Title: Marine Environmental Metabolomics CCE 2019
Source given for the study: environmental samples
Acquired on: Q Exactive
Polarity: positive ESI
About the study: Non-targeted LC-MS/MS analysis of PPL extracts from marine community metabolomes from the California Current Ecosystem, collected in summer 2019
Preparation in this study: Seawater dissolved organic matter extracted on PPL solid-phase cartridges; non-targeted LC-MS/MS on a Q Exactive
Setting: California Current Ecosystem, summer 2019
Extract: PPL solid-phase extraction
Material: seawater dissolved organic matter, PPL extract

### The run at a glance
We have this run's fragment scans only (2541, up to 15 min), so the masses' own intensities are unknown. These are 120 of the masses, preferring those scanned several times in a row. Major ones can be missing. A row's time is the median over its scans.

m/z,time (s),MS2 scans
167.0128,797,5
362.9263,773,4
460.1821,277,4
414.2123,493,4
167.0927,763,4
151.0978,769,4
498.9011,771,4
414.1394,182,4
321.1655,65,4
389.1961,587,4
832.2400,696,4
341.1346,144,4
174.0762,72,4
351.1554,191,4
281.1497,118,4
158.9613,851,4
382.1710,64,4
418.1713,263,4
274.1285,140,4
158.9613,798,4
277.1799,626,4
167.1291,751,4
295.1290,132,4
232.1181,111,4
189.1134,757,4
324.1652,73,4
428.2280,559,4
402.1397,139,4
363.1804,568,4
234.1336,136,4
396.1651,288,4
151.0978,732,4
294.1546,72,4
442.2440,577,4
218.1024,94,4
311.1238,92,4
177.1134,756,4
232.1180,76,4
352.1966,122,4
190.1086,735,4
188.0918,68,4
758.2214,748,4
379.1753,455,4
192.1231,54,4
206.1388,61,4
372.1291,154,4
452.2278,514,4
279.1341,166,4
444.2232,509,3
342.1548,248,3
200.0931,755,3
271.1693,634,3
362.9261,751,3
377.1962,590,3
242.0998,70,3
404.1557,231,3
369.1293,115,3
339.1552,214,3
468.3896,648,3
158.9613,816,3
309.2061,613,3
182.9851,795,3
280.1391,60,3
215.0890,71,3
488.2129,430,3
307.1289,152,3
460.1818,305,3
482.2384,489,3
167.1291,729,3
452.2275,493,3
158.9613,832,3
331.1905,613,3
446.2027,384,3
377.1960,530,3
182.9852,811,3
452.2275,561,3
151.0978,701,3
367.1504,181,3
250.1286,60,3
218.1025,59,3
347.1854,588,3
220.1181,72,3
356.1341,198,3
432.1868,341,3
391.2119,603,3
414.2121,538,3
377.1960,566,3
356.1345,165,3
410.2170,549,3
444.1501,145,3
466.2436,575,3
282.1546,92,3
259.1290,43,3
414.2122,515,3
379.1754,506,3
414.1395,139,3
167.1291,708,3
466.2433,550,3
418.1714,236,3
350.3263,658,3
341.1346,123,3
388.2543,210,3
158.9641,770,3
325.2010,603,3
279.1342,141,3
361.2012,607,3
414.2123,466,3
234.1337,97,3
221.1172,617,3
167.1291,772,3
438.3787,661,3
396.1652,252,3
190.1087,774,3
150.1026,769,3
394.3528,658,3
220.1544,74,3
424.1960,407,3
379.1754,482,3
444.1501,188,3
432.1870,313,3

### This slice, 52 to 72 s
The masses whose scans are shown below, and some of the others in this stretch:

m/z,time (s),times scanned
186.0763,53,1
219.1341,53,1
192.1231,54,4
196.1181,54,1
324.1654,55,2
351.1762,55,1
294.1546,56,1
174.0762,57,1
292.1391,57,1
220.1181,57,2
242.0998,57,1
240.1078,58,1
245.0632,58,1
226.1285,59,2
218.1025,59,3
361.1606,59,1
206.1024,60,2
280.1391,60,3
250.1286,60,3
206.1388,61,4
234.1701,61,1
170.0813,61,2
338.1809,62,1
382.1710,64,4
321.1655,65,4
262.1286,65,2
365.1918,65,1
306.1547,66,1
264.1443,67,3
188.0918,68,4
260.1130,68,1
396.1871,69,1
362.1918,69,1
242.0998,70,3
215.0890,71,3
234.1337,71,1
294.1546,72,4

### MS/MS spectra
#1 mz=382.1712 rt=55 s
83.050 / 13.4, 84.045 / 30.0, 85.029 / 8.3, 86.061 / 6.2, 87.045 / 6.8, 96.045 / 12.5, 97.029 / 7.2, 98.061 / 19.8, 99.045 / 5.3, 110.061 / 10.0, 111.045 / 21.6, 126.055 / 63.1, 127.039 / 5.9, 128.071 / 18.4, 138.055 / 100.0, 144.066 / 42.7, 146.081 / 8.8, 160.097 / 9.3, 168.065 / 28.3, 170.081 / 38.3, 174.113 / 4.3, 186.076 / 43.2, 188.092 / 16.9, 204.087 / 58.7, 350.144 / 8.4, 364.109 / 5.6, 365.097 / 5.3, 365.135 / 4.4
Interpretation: Ion C15H28NO10+, likely [M+H]+ of C15H27NO10; structure open.
Peaks:
- 83.050 = C5H7O+
- 84.045 = C4H6NO+
- 85.029 = C4H5O2+
- 86.061 = C4H8NO+
- 87.045 = C4H7O2+
- 96.045 = C5H6NO+
- 97.029 = C5H5O2+
- 98.061 = C5H8NO+
- 99.045 = C5H7O2+
- 110.061 = C6H8NO+
- 111.045 = C6H7O2+
- 126.055 = C6H8NO2+
- 127.039 = C6H7O3+
- 128.071 = C6H10NO2+
- 138.055 = C7H8NO2+
- 144.066 = C6H10NO3+
- 146.081 = C6H12NO3+
- 160.097 = C7H14NO3+
- 168.065 = C8H10NO3+
- 170.081 = C8H12NO3+
- 174.113 = C8H16NO3+
- 186.076 = C8H12NO4+
- 188.092 = C8H14NO4+
- 204.087 = C8H14NO5+

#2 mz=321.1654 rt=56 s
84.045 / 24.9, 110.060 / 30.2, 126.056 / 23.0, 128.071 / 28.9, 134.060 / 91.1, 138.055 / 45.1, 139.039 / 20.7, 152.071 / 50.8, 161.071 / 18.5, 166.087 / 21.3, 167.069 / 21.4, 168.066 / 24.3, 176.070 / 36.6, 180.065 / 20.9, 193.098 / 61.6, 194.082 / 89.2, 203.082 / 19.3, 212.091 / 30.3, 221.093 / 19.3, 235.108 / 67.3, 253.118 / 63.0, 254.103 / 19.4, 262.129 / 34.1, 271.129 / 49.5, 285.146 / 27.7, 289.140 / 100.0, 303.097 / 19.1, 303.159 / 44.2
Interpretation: Ion C13H25N2O7+, likely [M+H]+ of C13H24N2O7; structure open.
Peaks:
- 84.045 = C4H6NO+
- 110.060 = C6H8NO+
- 126.056 = C6H8NO2+
- 128.071 = C6H10NO2+
- 134.060 = C8H8NO+
- 138.055 = C7H8NO2+
- 139.039 = C7H7O3+
- 152.071 = C8H10NO2+
- 161.071 = C9H9N2O+
- 166.087 = C9H12NO2+
- 168.066 = C8H10NO3+
- 176.070 = C10H10NO2+
- 193.098 = C10H13N2O2+
- 194.082 = C10H12NO3+
- 203.082 = C11H11N2O2+
- 212.091 = C10H14NO4+
- 221.093 = C11H13N2O3+
- 235.108 = C12H15N2O3+
- 253.118 = C12H17N2O4+
- 254.103 = C12H16NO5+
- 262.129 = C11H20NO6+
- 271.129 = C12H19N2O5+
- 285.146 = C13H21N2O5+
- 289.140 = C12H21N2O6+

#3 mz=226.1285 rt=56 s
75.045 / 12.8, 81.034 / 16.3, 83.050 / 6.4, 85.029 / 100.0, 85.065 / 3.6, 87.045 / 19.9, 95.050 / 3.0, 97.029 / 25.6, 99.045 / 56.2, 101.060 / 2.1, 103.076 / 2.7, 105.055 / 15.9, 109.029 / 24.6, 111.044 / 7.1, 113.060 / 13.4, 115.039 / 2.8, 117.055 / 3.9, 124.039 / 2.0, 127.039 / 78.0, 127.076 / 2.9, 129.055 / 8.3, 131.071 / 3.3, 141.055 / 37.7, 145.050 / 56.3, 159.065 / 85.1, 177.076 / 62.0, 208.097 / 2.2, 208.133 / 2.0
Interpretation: Ion C8H20NO6+, likely [M+NH4]+ of C8H16O6; structure open. Class: Organooxygen compounds.
Peaks:
- 75.045 = C3H7O2+
- 81.034 = C5H5O+
- 83.050 = C5H7O+
- 85.029 = C4H5O2+
- 87.045 = C4H7O2+
- 97.029 = C5H5O2+
- 99.045 = C5H7O2+
- 105.055 = C4H9O3+
- 109.029 = C6H5O2+
- 111.044 = C6H7O2+
- 113.060 = C6H9O2+
- 127.039 = C6H7O3+
- 129.055 = C6H9O3+
- 141.055 = C7H9O3+
- 145.050 = C6H9O4+
- 159.065 = C7H11O4+
- 177.076 = C7H13O5+

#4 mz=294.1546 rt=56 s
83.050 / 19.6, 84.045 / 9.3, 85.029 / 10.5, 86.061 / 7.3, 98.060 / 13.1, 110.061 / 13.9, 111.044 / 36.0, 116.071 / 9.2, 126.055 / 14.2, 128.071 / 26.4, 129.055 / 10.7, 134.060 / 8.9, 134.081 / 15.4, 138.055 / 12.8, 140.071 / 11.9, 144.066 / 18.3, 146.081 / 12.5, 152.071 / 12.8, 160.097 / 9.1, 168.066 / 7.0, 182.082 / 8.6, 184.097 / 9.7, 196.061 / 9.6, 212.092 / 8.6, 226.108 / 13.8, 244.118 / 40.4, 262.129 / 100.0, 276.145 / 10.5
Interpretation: Ion C12H24NO7+, likely [M+H]+ of C12H23NO7; structure open.
Peaks:
- 83.050 = C5H7O+
- 84.045 = C4H6NO+
- 85.029 = C4H5O2+
- 86.061 = C4H8NO+
- 98.060 = C5H8NO+
- 110.061 = C6H8NO+
- 111.044 = C6H7O2+
- 116.071 = C5H10NO2+
- 126.055 = C6H8NO2+
- 128.071 = C6H10NO2+
- 129.055 = C6H9O3+
- 134.060 = C8H8NO+
- 134.081 = C5H12NO3+
- 138.055 = C7H8NO2+
- 140.071 = C7H10NO2+
- 144.066 = C6H10NO3+
- 146.081 = C6H12NO3+
- 152.071 = C8H10NO2+
- 160.097 = C7H14NO3+
- 182.082 = C9H12NO3+
- 184.097 = C9H14NO3+
- 196.061 = C9H10NO4+
- 212.092 = C10H14NO4+
- 226.108 = C11H16NO4+
- 244.118 = C11H18NO5+
- 262.129 = C11H20NO6+
- 276.145 = C12H22NO6+

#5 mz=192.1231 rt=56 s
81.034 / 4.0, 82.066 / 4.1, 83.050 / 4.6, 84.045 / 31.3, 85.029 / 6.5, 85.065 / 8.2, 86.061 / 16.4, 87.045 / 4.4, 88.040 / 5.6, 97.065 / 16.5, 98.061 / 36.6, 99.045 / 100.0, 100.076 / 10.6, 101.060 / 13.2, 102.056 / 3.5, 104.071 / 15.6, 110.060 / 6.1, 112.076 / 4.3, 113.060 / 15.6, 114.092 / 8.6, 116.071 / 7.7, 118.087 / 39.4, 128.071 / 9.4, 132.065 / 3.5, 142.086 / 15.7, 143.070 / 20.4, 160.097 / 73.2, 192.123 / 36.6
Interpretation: Ion formula C8H18NO4+; adduct and structure open.
Peaks:
- 82.066 = C5H8N+
- 83.050 = C5H7O+
- 84.045 = C4H6NO+
- 85.029 = C4H5O2+
- 85.065 = C5H9O+
- 86.061 = C4H8NO+
- 87.045 = C4H7O2+
- 88.040 = C3H6NO2+
- 97.065 = C6H9O+
- 98.061 = C5H8NO+
- 99.045 = C5H7O2+
- 100.076 = C5H10NO+
- 101.060 = C5H9O2+
- 104.071 = C4H10NO2+
- 110.060 = C6H8NO+
- 112.076 = C6H10NO+
- 113.060 = C6H9O2+
- 114.092 = C6H12NO+
- 116.071 = C5H10NO2+
- 118.087 = C5H12NO2+
- 128.071 = C6H10NO2+
- 142.086 = C7H12NO2+
- 143.070 = C7H11O3+
- 160.097 = C7H14NO3+
- 192.123 = C8H18NO4+ precursor

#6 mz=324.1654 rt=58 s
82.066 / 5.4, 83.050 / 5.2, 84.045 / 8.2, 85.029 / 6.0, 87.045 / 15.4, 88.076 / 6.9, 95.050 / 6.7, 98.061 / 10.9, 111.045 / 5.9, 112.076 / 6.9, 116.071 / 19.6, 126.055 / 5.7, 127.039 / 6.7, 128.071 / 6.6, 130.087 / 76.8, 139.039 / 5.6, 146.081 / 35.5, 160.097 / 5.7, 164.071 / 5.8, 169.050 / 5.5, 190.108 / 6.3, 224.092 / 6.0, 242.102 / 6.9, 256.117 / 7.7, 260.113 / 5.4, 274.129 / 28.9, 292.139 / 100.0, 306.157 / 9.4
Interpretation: Ion formula C13H26NO8+; adduct and structure open.
Peaks:
- 82.066 = C5H8N+
- 83.050 = C5H7O+
- 84.045 = C4H6NO+
- 85.029 = C4H5O2+
- 87.045 = C4H7O2+
- 88.076 = C4H10NO+
- 95.050 = C6H7O+
- 98.061 = C5H8NO+
- 111.045 = C6H7O2+
- 112.076 = C6H10NO+
- 116.071 = C5H10NO2+
- 126.055 = C6H8NO2+
- 127.039 = C6H7O3+
- 128.071 = C6H10NO2+
- 130.087 = C6H12NO2+
- 139.039 = C7H7O3+
- 146.081 = C6H12NO3+
- 160.097 = C7H14NO3+
- 164.071 = C9H10NO2+
- 169.050 = C8H9O4+
- 190.108 = C8H16NO4+
- 224.092 = C11H14NO4+
- 242.102 = C11H16NO5+
- 260.113 = C11H18NO6+
- 274.129 = C12H20NO6+
- 292.139 = C12H22NO7+
- 306.157 = C13H24NO7+

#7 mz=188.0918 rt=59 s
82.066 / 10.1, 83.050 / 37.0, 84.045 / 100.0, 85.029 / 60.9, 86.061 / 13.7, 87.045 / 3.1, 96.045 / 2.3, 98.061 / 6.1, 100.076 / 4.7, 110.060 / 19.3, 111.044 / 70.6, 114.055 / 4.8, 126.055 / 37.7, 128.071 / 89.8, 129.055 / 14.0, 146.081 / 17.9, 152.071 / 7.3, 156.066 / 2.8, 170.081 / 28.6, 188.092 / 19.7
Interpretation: Ion formula C8H14NO4+; adduct and structure open. May be an in-source fragment.
Peaks:
- 82.066 = C5H8N+
- 83.050 = C5H7O+
- 84.045 = C4H6NO+
- 85.029 = C4H5O2+
- 86.061 = C4H8NO+
- 98.061 = C5H8NO+
- 100.076 = C5H10NO+
- 110.060 = C6H8NO+
- 111.044 = C6H7O2+
- 114.055 = C5H8NO2+
- 126.055 = C6H8NO2+
- 128.071 = C6H10NO2+
- 129.055 = C6H9O3+
- 146.081 = C6H12NO3+
- 152.071 = C8H10NO2+
- 170.081 = C8H12NO3+
- 188.092 = C8H14NO4+ precursor

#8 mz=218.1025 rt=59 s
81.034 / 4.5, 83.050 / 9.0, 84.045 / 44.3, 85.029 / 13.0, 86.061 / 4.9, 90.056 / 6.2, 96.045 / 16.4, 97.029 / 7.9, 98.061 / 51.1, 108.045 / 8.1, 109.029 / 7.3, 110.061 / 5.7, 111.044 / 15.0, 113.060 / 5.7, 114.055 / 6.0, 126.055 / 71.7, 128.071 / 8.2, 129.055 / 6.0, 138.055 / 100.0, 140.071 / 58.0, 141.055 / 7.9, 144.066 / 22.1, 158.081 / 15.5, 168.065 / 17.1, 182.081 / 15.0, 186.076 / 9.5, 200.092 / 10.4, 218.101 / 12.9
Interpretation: Ion formula C9H16NO5+; adduct and structure open.
Peaks:
- 81.034 = C5H5O+
- 83.050 = C5H7O+
- 84.045 = C4H6NO+
- 85.029 = C4H5O2+
- 86.061 = C4H8NO+
- 90.056 = C3H8NO2+
- 96.045 = C5H6NO+
- 97.029 = C5H5O2+
- 98.061 = C5H8NO+
- 108.045 = C6H6NO+
- 109.029 = C6H5O2+
- 110.061 = C6H8NO+
- 111.044 = C6H7O2+
- 113.060 = C6H9O2+
- 114.055 = C5H8NO2+
- 126.055 = C6H8NO2+
- 128.071 = C6H10NO2+
- 129.055 = C6H9O3+
- 138.055 = C7H8NO2+
- 140.071 = C7H10NO2+
- 141.055 = C7H9O3+
- 144.066 = C6H10NO3+
- 158.081 = C7H12NO3+
- 168.065 = C8H10NO3+
- 182.081 = C9H12NO3+
- 186.076 = C8H12NO4+
- 200.092 = C9H14NO4+
- 218.101 = C9H16NO5+ precursor

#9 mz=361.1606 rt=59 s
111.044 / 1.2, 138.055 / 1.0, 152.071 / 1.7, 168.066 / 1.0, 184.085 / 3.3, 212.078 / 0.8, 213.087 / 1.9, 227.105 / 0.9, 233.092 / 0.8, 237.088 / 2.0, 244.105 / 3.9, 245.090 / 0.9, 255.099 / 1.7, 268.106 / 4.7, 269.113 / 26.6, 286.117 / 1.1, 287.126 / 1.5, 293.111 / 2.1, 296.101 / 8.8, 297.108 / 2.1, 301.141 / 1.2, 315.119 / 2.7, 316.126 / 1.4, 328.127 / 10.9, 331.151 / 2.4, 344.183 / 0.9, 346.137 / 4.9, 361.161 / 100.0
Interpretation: Ion C15H25N2O8+, likely [M+H]+ of C15H24N2O8; structure open.
Peaks:
- 111.044 = C6H7O2+
- 152.071 = C8H10NO2+
- 184.085 = C8H12N2O3+•
- 213.087 = C9H13N2O4+
- 244.105 = C10H16N2O5+•
- 255.099 = C11H15N2O5+
- 268.106 = C12H16N2O5+•
- 269.113 = C12H17N2O5+
- 287.126 = C12H19N2O6+
- 296.101 = C13H16N2O6+•
- 301.141 = C13H21N2O6+
- 315.119 = C13H19N2O7+
- 328.127 = C14H20N2O7+•
- 331.151 = C14H23N2O7+
- 346.137 = C14H22N2O8+•
- 361.161 = C15H25N2O8+ precursor

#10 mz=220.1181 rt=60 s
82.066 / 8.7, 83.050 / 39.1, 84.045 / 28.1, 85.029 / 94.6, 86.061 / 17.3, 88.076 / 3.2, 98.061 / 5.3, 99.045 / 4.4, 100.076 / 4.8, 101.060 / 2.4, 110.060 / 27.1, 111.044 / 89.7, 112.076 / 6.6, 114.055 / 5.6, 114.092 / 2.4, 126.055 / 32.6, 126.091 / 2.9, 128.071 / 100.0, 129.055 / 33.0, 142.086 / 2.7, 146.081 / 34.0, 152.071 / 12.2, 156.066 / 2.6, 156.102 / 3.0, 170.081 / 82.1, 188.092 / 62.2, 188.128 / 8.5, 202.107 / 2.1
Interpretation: Ion C9H18NO5+, likely [M+H]+ of C9H17NO5; structure open. Class: Organooxygen compounds.
Peaks:
- 82.066 = C5H8N+
- 83.050 = C5H7O+
- 84.045 = C4H6NO+
- 85.029 = C4H5O2+
- 86.061 = C4H8NO+
- 98.061 = C5H8NO+
- 99.045 = C5H7O2+
- 100.076 = C5H10NO+
- 110.060 = C6H8NO+
- 111.044 = C6H7O2+
- 112.076 = C6H10NO+
- 114.055 = C5H8NO2+
- 126.055 = C6H8NO2+
- 128.071 = C6H10NO2+
- 129.055 = C6H9O3+
- 146.081 = C6H12NO3+
- 152.071 = C8H10NO2+
- 170.081 = C8H12NO3+
- 188.092 = C8H14NO4+

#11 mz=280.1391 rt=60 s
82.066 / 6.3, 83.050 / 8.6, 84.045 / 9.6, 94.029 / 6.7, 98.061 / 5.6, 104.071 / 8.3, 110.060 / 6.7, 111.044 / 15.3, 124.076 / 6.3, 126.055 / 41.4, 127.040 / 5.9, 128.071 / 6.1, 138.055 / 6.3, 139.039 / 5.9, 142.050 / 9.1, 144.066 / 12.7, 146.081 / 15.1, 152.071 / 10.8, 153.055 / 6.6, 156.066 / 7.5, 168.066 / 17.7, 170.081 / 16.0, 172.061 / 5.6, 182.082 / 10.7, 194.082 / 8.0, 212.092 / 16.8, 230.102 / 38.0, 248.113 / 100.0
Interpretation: Ion formula C11H22NO7+; adduct and structure open.
Peaks:
- 82.066 = C5H8N+
- 83.050 = C5H7O+
- 84.045 = C4H6NO+
- 94.029 = C5H4NO+
- 98.061 = C5H8NO+
- 104.071 = C4H10NO2+
- 110.060 = C6H8NO+
- 111.044 = C6H7O2+
- 124.076 = C7H10NO+
- 126.055 = C6H8NO2+
- 127.040 = C6H7O3+
- 128.071 = C6H10NO2+
- 138.055 = C7H8NO2+
- 139.039 = C7H7O3+
- 142.050 = C6H8NO3+
- 144.066 = C6H10NO3+
- 146.081 = C6H12NO3+
- 152.071 = C8H10NO2+
- 153.055 = C8H9O3+
- 168.066 = C8H10NO3+
- 170.081 = C8H12NO3+
- 182.082 = C9H12NO3+
- 194.082 = C10H12NO3+
- 212.092 = C10H14NO4+
- 230.102 = C10H16NO5+
- 248.113 = C10H18NO6+

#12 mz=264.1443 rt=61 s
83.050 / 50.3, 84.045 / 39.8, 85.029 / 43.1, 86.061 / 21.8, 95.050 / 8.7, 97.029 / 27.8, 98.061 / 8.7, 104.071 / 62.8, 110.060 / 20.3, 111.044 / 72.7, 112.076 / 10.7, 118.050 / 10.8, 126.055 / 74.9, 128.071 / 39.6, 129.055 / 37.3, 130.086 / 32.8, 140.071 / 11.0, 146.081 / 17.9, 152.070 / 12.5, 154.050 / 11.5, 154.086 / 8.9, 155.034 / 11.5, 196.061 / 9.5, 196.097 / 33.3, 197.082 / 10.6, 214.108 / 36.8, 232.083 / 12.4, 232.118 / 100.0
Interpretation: Ion formula C11H22NO6+; adduct and structure open.
Peaks:
- 83.050 = C5H7O+
- 84.045 = C4H6NO+
- 85.029 = C4H5O2+
- 86.061 = C4H8NO+
- 95.050 = C6H7O+
- 97.029 = C5H5O2+
- 98.061 = C5H8NO+
- 104.071 = C4H10NO2+
- 110.060 = C6H8NO+
- 111.044 = C6H7O2+
- 112.076 = C6H10NO+
- 118.050 = C4H8NO3+
- 126.055 = C6H8NO2+
- 128.071 = C6H10NO2+
- 129.055 = C6H9O3+
- 130.086 = C6H12NO2+
- 140.071 = C7H10NO2+
- 146.081 = C6H12NO3+
- 152.070 = C8H10NO2+
- 154.086 = C8H12NO2+
- 196.097 = C10H14NO3+
- 197.082 = C10H13O4+
- 214.108 = C10H16NO4+
- 232.118 = C10H18NO5+

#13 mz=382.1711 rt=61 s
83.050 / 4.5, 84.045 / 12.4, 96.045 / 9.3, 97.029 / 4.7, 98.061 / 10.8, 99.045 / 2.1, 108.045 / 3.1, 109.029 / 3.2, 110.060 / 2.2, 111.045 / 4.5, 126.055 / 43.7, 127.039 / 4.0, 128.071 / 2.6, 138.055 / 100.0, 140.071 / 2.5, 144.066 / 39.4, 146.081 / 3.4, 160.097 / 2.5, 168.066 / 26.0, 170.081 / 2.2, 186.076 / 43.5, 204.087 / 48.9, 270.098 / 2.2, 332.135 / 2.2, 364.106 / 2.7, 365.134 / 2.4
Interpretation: Ion C15H28NO10+, likely [M+H]+ of C15H27NO10; structure open.
Peaks:
- 83.050 = C5H7O+
- 84.045 = C4H6NO+
- 96.045 = C5H6NO+
- 97.029 = C5H5O2+
- 98.061 = C5H8NO+
- 111.045 = C6H7O2+
- 126.055 = C6H8NO2+
- 138.055 = C7H8NO2+
- 144.066 = C6H10NO3+
- 168.066 = C8H10NO3+
- 186.076 = C8H12NO4+
- 204.087 = C8H14NO5+

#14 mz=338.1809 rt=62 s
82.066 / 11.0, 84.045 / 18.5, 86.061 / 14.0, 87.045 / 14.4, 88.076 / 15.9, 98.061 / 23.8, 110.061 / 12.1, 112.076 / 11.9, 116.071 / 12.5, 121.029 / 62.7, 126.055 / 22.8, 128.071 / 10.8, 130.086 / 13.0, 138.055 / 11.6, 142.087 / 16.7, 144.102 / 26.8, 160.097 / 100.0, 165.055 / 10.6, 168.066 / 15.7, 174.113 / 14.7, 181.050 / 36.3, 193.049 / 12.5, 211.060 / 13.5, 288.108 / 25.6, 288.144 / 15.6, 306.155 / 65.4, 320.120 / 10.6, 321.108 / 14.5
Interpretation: Ion C14H28NO8+, likely [M+H]+ of C14H27NO8; structure open.
Peaks:
- 82.066 = C5H8N+
- 84.045 = C4H6NO+
- 86.061 = C4H8NO+
- 87.045 = C4H7O2+
- 88.076 = C4H10NO+
- 98.061 = C5H8NO+
- 110.061 = C6H8NO+
- 112.076 = C6H10NO+
- 116.071 = C5H10NO2+
- 121.029 = C7H5O2+
- 126.055 = C6H8NO2+
- 128.071 = C6H10NO2+
- 130.086 = C6H12NO2+
- 138.055 = C7H8NO2+
- 142.087 = C7H12NO2+
- 144.102 = C7H14NO2+
- 160.097 = C7H14NO3+
- 165.055 = C9H9O3+
- 168.066 = C8H10NO3+
- 174.113 = C8H16NO3+
- 181.050 = C9H9O4+
- 288.144 = C13H22NO6+
- 306.155 = C13H24NO7+

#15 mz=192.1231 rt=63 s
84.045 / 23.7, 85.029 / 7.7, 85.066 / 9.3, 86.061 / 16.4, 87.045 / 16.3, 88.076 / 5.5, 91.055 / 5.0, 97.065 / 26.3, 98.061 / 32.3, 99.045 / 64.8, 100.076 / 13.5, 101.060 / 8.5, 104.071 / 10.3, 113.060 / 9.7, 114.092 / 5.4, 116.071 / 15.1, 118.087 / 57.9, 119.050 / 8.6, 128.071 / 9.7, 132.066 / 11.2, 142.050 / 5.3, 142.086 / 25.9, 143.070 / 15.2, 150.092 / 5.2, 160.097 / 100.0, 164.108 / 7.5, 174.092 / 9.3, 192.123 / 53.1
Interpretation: Ion formula C8H18NO4+; adduct and structure open.
Peaks:
- 84.045 = C4H6NO+
- 85.029 = C4H5O2+
- 85.066 = C5H9O+
- 86.061 = C4H8NO+
- 87.045 = C4H7O2+
- 88.076 = C4H10NO+
- 91.055 = C7H7+
- 97.065 = C6H9O+
- 98.061 = C5H8NO+
- 99.045 = C5H7O2+
- 100.076 = C5H10NO+
- 101.060 = C5H9O2+
- 104.071 = C4H10NO2+
- 113.060 = C6H9O2+
- 114.092 = C6H12NO+
- 116.071 = C5H10NO2+
- 118.087 = C5H12NO2+
- 128.071 = C6H10NO2+
- 132.066 = C5H10NO3+
- 142.086 = C7H12NO2+
- 143.070 = C7H11O3+
- 160.097 = C7H14NO3+
- 192.123 = C8H18NO4+ precursor

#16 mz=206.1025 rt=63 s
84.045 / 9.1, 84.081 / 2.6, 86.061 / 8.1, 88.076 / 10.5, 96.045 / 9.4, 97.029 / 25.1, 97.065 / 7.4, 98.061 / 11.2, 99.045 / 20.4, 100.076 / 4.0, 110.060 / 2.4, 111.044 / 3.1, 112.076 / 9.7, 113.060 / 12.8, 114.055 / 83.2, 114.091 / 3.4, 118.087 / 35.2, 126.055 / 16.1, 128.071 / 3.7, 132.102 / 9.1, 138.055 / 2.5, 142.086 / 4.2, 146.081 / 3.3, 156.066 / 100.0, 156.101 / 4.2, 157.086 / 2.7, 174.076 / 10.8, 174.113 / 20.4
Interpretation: Ion formula C8H16NO5+; adduct and structure open.
Peaks:
- 84.045 = C4H6NO+
- 86.061 = C4H8NO+
- 88.076 = C4H10NO+
- 96.045 = C5H6NO+
- 97.029 = C5H5O2+
- 97.065 = C6H9O+
- 98.061 = C5H8NO+
- 99.045 = C5H7O2+
- 112.076 = C6H10NO+
- 113.060 = C6H9O2+
- 114.055 = C5H8NO2+
- 118.087 = C5H12NO2+
- 126.055 = C6H8NO2+
- 132.102 = C6H14NO2+
- 142.086 = C7H12NO2+
- 156.066 = C7H10NO3+
- 174.076 = C7H12NO4+

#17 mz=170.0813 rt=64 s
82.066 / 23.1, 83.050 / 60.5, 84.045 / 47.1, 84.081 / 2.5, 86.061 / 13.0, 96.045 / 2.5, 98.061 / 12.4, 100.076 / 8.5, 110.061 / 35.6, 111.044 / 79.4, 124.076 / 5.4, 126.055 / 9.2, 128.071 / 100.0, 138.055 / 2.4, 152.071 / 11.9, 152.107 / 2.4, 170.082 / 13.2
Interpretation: Ion formula C8H12NO3+; adduct and structure open. May be an in-source fragment.
Peaks:
- 82.066 = C5H8N+
- 83.050 = C5H7O+
- 84.045 = C4H6NO+
- 86.061 = C4H8NO+
- 98.061 = C5H8NO+
- 100.076 = C5H10NO+
- 110.061 = C6H8NO+
- 111.044 = C6H7O2+
- 124.076 = C7H10NO+
- 126.055 = C6H8NO2+
- 128.071 = C6H10NO2+
- 152.071 = C8H10NO2+
- 170.082 = C8H12NO3+ precursor

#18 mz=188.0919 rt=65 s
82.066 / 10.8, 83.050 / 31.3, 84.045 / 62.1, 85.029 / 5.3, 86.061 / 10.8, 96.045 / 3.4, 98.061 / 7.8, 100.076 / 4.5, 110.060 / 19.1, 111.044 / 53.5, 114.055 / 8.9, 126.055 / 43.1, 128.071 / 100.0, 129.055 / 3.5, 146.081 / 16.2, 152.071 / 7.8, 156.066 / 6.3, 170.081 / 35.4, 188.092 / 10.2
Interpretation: Ion formula C8H14NO4+; adduct and structure open. May be an in-source fragment.
Peaks:
- 82.066 = C5H8N+
- 83.050 = C5H7O+
- 84.045 = C4H6NO+
- 85.029 = C4H5O2+
- 86.061 = C4H8NO+
- 98.061 = C5H8NO+
- 100.076 = C5H10NO+
- 110.060 = C6H8NO+
- 111.044 = C6H7O2+
- 114.055 = C5H8NO2+
- 126.055 = C6H8NO2+
- 128.071 = C6H10NO2+
- 146.081 = C6H12NO3+
- 152.071 = C8H10NO2+
- 156.066 = C7H10NO3+
- 170.081 = C8H12NO3+
- 188.092 = C8H14NO4+ precursor

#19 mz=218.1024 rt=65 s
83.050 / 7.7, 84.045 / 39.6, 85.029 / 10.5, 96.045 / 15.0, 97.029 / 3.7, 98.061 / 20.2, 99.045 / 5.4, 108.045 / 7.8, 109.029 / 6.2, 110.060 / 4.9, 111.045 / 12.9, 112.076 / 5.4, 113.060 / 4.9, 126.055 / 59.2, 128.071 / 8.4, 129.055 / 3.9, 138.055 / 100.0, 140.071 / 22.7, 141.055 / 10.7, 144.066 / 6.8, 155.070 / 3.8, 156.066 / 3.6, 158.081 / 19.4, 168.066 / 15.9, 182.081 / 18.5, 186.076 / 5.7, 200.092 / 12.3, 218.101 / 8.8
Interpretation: Ion formula C9H16NO5+; adduct and structure open. May be an in-source fragment.
Peaks:
- 83.050 = C5H7O+
- 84.045 = C4H6NO+
- 85.029 = C4H5O2+
- 96.045 = C5H6NO+
- 98.061 = C5H8NO+
- 99.045 = C5H7O2+
- 108.045 = C6H6NO+
- 109.029 = C6H5O2+
- 110.060 = C6H8NO+
- 111.045 = C6H7O2+
- 112.076 = C6H10NO+
- 113.060 = C6H9O2+
- 126.055 = C6H8NO2+
- 128.071 = C6H10NO2+
- 138.055 = C7H8NO2+
- 140.071 = C7H10NO2+
- 141.055 = C7H9O3+
- 144.066 = C6H10NO3+
- 158.081 = C7H12NO3+
- 168.066 = C8H10NO3+
- 182.081 = C9H12NO3+
- 186.076 = C8H12NO4+
- 200.092 = C9H14NO4+
- 218.101 = C9H16NO5+ precursor

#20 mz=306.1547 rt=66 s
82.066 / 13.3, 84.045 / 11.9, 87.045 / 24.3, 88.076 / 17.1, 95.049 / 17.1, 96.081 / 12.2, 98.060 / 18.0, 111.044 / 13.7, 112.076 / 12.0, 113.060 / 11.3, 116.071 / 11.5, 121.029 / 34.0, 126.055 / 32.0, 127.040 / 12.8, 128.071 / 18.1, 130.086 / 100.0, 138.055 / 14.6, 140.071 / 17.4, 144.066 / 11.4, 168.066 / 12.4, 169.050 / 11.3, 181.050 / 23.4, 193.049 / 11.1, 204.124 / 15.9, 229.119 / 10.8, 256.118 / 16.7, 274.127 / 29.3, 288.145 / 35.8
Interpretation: Ion formula C13H24NO7+; adduct and structure open.
Peaks:
- 82.066 = C5H8N+
- 84.045 = C4H6NO+
- 87.045 = C4H7O2+
- 88.076 = C4H10NO+
- 95.049 = C6H7O+
- 96.081 = C6H10N+
- 98.060 = C5H8NO+
- 111.044 = C6H7O2+
- 112.076 = C6H10NO+
- 113.060 = C6H9O2+
- 116.071 = C5H10NO2+
- 121.029 = C7H5O2+
- 126.055 = C6H8NO2+
- 127.040 = C6H7O3+
- 128.071 = C6H10NO2+
- 130.086 = C6H12NO2+
- 138.055 = C7H8NO2+
- 140.071 = C7H10NO2+
- 144.066 = C6H10NO3+
- 168.066 = C8H10NO3+
- 193.049 = C10H9O4+
- 204.124 = C9H18NO4+
- 288.145 = C13H22NO6+

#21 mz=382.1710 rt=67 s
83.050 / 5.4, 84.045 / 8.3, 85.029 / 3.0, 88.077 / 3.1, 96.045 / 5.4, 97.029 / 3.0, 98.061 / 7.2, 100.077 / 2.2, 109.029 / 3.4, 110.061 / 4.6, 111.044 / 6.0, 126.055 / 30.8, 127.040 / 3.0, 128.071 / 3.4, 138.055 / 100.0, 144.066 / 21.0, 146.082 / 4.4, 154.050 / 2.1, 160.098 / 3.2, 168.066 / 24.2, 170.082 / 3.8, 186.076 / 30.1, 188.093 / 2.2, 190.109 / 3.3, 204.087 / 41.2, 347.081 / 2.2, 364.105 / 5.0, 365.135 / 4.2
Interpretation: Ion C15H28NO10+, likely [M+H]+ of C15H27NO10; structure open.
Peaks:
- 83.050 = C5H7O+
- 84.045 = C4H6NO+
- 96.045 = C5H6NO+
- 98.061 = C5H8NO+
- 110.061 = C6H8NO+
- 111.044 = C6H7O2+
- 126.055 = C6H8NO2+
- 138.055 = C7H8NO2+
- 144.066 = C6H10NO3+
- 146.082 = C6H12NO3+
- 168.066 = C8H10NO3+
- 186.076 = C8H12NO4+
- 204.087 = C8H14NO5+

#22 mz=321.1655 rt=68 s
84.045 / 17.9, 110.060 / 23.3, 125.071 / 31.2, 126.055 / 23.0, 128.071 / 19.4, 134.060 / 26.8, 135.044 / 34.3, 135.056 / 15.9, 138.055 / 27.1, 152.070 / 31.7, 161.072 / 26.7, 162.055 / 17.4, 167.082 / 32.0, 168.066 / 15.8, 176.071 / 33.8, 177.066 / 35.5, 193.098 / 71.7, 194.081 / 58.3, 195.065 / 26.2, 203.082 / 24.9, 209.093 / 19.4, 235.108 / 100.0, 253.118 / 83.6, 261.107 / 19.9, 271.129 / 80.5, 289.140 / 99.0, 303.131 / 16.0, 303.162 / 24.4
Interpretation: Ion C13H25N2O7+, likely [M+H]+ of C13H24N2O7; structure open.
Peaks:
- 84.045 = C4H6NO+
- 110.060 = C6H8NO+
- 125.071 = C6H9N2O+
- 126.055 = C6H8NO2+
- 128.071 = C6H10NO2+
- 134.060 = C8H8NO+
- 135.044 = C8H7O2+
- 135.056 = C7H7N2O+
- 138.055 = C7H8NO2+
- 152.070 = C8H10NO2+
- 161.072 = C9H9N2O+
- 162.055 = C9H8NO2+
- 167.082 = C8H11N2O2+
- 168.066 = C8H10NO3+
- 176.071 = C10H10NO2+
- 193.098 = C10H13N2O2+
- 194.081 = C10H12NO3+
- 203.082 = C11H11N2O2+
- 209.093 = C10H13N2O3+
- 235.108 = C12H15N2O3+
- 253.118 = C12H17N2O4+
- 271.129 = C12H19N2O5+
- 289.140 = C12H21N2O6+
- 303.131 = C13H21NO7+•

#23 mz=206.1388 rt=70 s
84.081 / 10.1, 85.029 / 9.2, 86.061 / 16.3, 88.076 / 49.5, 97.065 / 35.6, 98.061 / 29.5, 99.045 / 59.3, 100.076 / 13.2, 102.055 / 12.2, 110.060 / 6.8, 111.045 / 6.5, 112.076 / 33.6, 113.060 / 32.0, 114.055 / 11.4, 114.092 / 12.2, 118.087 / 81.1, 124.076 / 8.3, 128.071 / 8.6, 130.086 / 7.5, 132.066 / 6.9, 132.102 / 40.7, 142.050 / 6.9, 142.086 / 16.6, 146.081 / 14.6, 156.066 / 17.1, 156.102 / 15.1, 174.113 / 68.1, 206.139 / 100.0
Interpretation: Ion formula C9H20NO4+; adduct and structure open.
Peaks:
- 84.081 = C5H10N+
- 85.029 = C4H5O2+
- 86.061 = C4H8NO+
- 88.076 = C4H10NO+
- 97.065 = C6H9O+
- 98.061 = C5H8NO+
- 99.045 = C5H7O2+
- 100.076 = C5H10NO+
- 102.055 = C4H8NO2+
- 110.060 = C6H8NO+
- 111.045 = C6H7O2+
- 112.076 = C6H10NO+
- 113.060 = C6H9O2+
- 114.092 = C6H12NO+
- 118.087 = C5H12NO2+
- 124.076 = C7H10NO+
- 128.071 = C6H10NO2+
- 130.086 = C6H12NO2+
- 132.066 = C5H10NO3+
- 132.102 = C6H14NO2+
- 142.086 = C7H12NO2+
- 146.081 = C6H12NO3+
- 156.102 = C8H14NO2+
- 174.113 = C8H16NO3+
- 206.139 = C9H20NO4+ precursor

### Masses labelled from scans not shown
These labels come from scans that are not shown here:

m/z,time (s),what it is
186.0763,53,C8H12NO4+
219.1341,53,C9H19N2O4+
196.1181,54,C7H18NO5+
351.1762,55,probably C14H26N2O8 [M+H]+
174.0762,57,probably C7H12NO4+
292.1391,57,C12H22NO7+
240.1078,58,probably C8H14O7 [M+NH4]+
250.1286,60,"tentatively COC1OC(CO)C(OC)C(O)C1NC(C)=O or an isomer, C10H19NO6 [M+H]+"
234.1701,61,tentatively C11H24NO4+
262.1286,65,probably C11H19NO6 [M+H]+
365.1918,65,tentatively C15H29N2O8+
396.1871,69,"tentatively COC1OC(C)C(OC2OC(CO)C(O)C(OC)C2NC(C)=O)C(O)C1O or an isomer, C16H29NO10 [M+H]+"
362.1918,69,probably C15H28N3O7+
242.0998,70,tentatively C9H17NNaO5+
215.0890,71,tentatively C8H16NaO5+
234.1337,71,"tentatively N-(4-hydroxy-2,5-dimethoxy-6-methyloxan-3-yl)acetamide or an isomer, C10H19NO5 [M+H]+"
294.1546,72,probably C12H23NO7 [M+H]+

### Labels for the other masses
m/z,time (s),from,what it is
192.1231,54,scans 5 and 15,C8H18NO4+
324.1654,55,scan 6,C13H26NO8+
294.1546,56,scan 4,probably C12H23NO7 [M+H]+
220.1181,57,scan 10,probably C9H17NO5 [M+H]+
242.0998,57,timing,probably [M+Na]+ of the molecule that gives 220.1181 (C9H17NO5)
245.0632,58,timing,probably [M+Na]+ of the molecule that gives 240.1078 (C8H14O7)
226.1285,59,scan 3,probably C8H16O6 [M+NH4]+
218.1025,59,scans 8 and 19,C9H16NO5+
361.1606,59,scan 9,probably C15H24N2O8 [M+H]+
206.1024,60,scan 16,C8H16NO5+
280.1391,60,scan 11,C11H22NO7+
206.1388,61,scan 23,C9H20NO4+
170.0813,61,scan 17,C8H12NO3+
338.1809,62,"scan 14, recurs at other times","probably C14H27NO8 [M+H]+ (perhaps background, or a peak's tail)"
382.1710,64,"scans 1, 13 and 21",probably C15H27NO10 [M+H]+
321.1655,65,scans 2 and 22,probably C13H24N2O7 [M+H]+
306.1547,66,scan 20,C13H24NO7+
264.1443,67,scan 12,C11H22NO6+
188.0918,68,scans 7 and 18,C8H14NO4+
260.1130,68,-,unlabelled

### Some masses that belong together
- At 57 s, 2 masses probably come from one molecule, C9H17NO5: 220.1181 [M+H]+ and 242.0998 [M+Na]+.
- At 58 s, 2 masses probably come from one molecule, C8H14O7: 240.1078 [M+NH4]+ and 245.0632 [M+Na]+.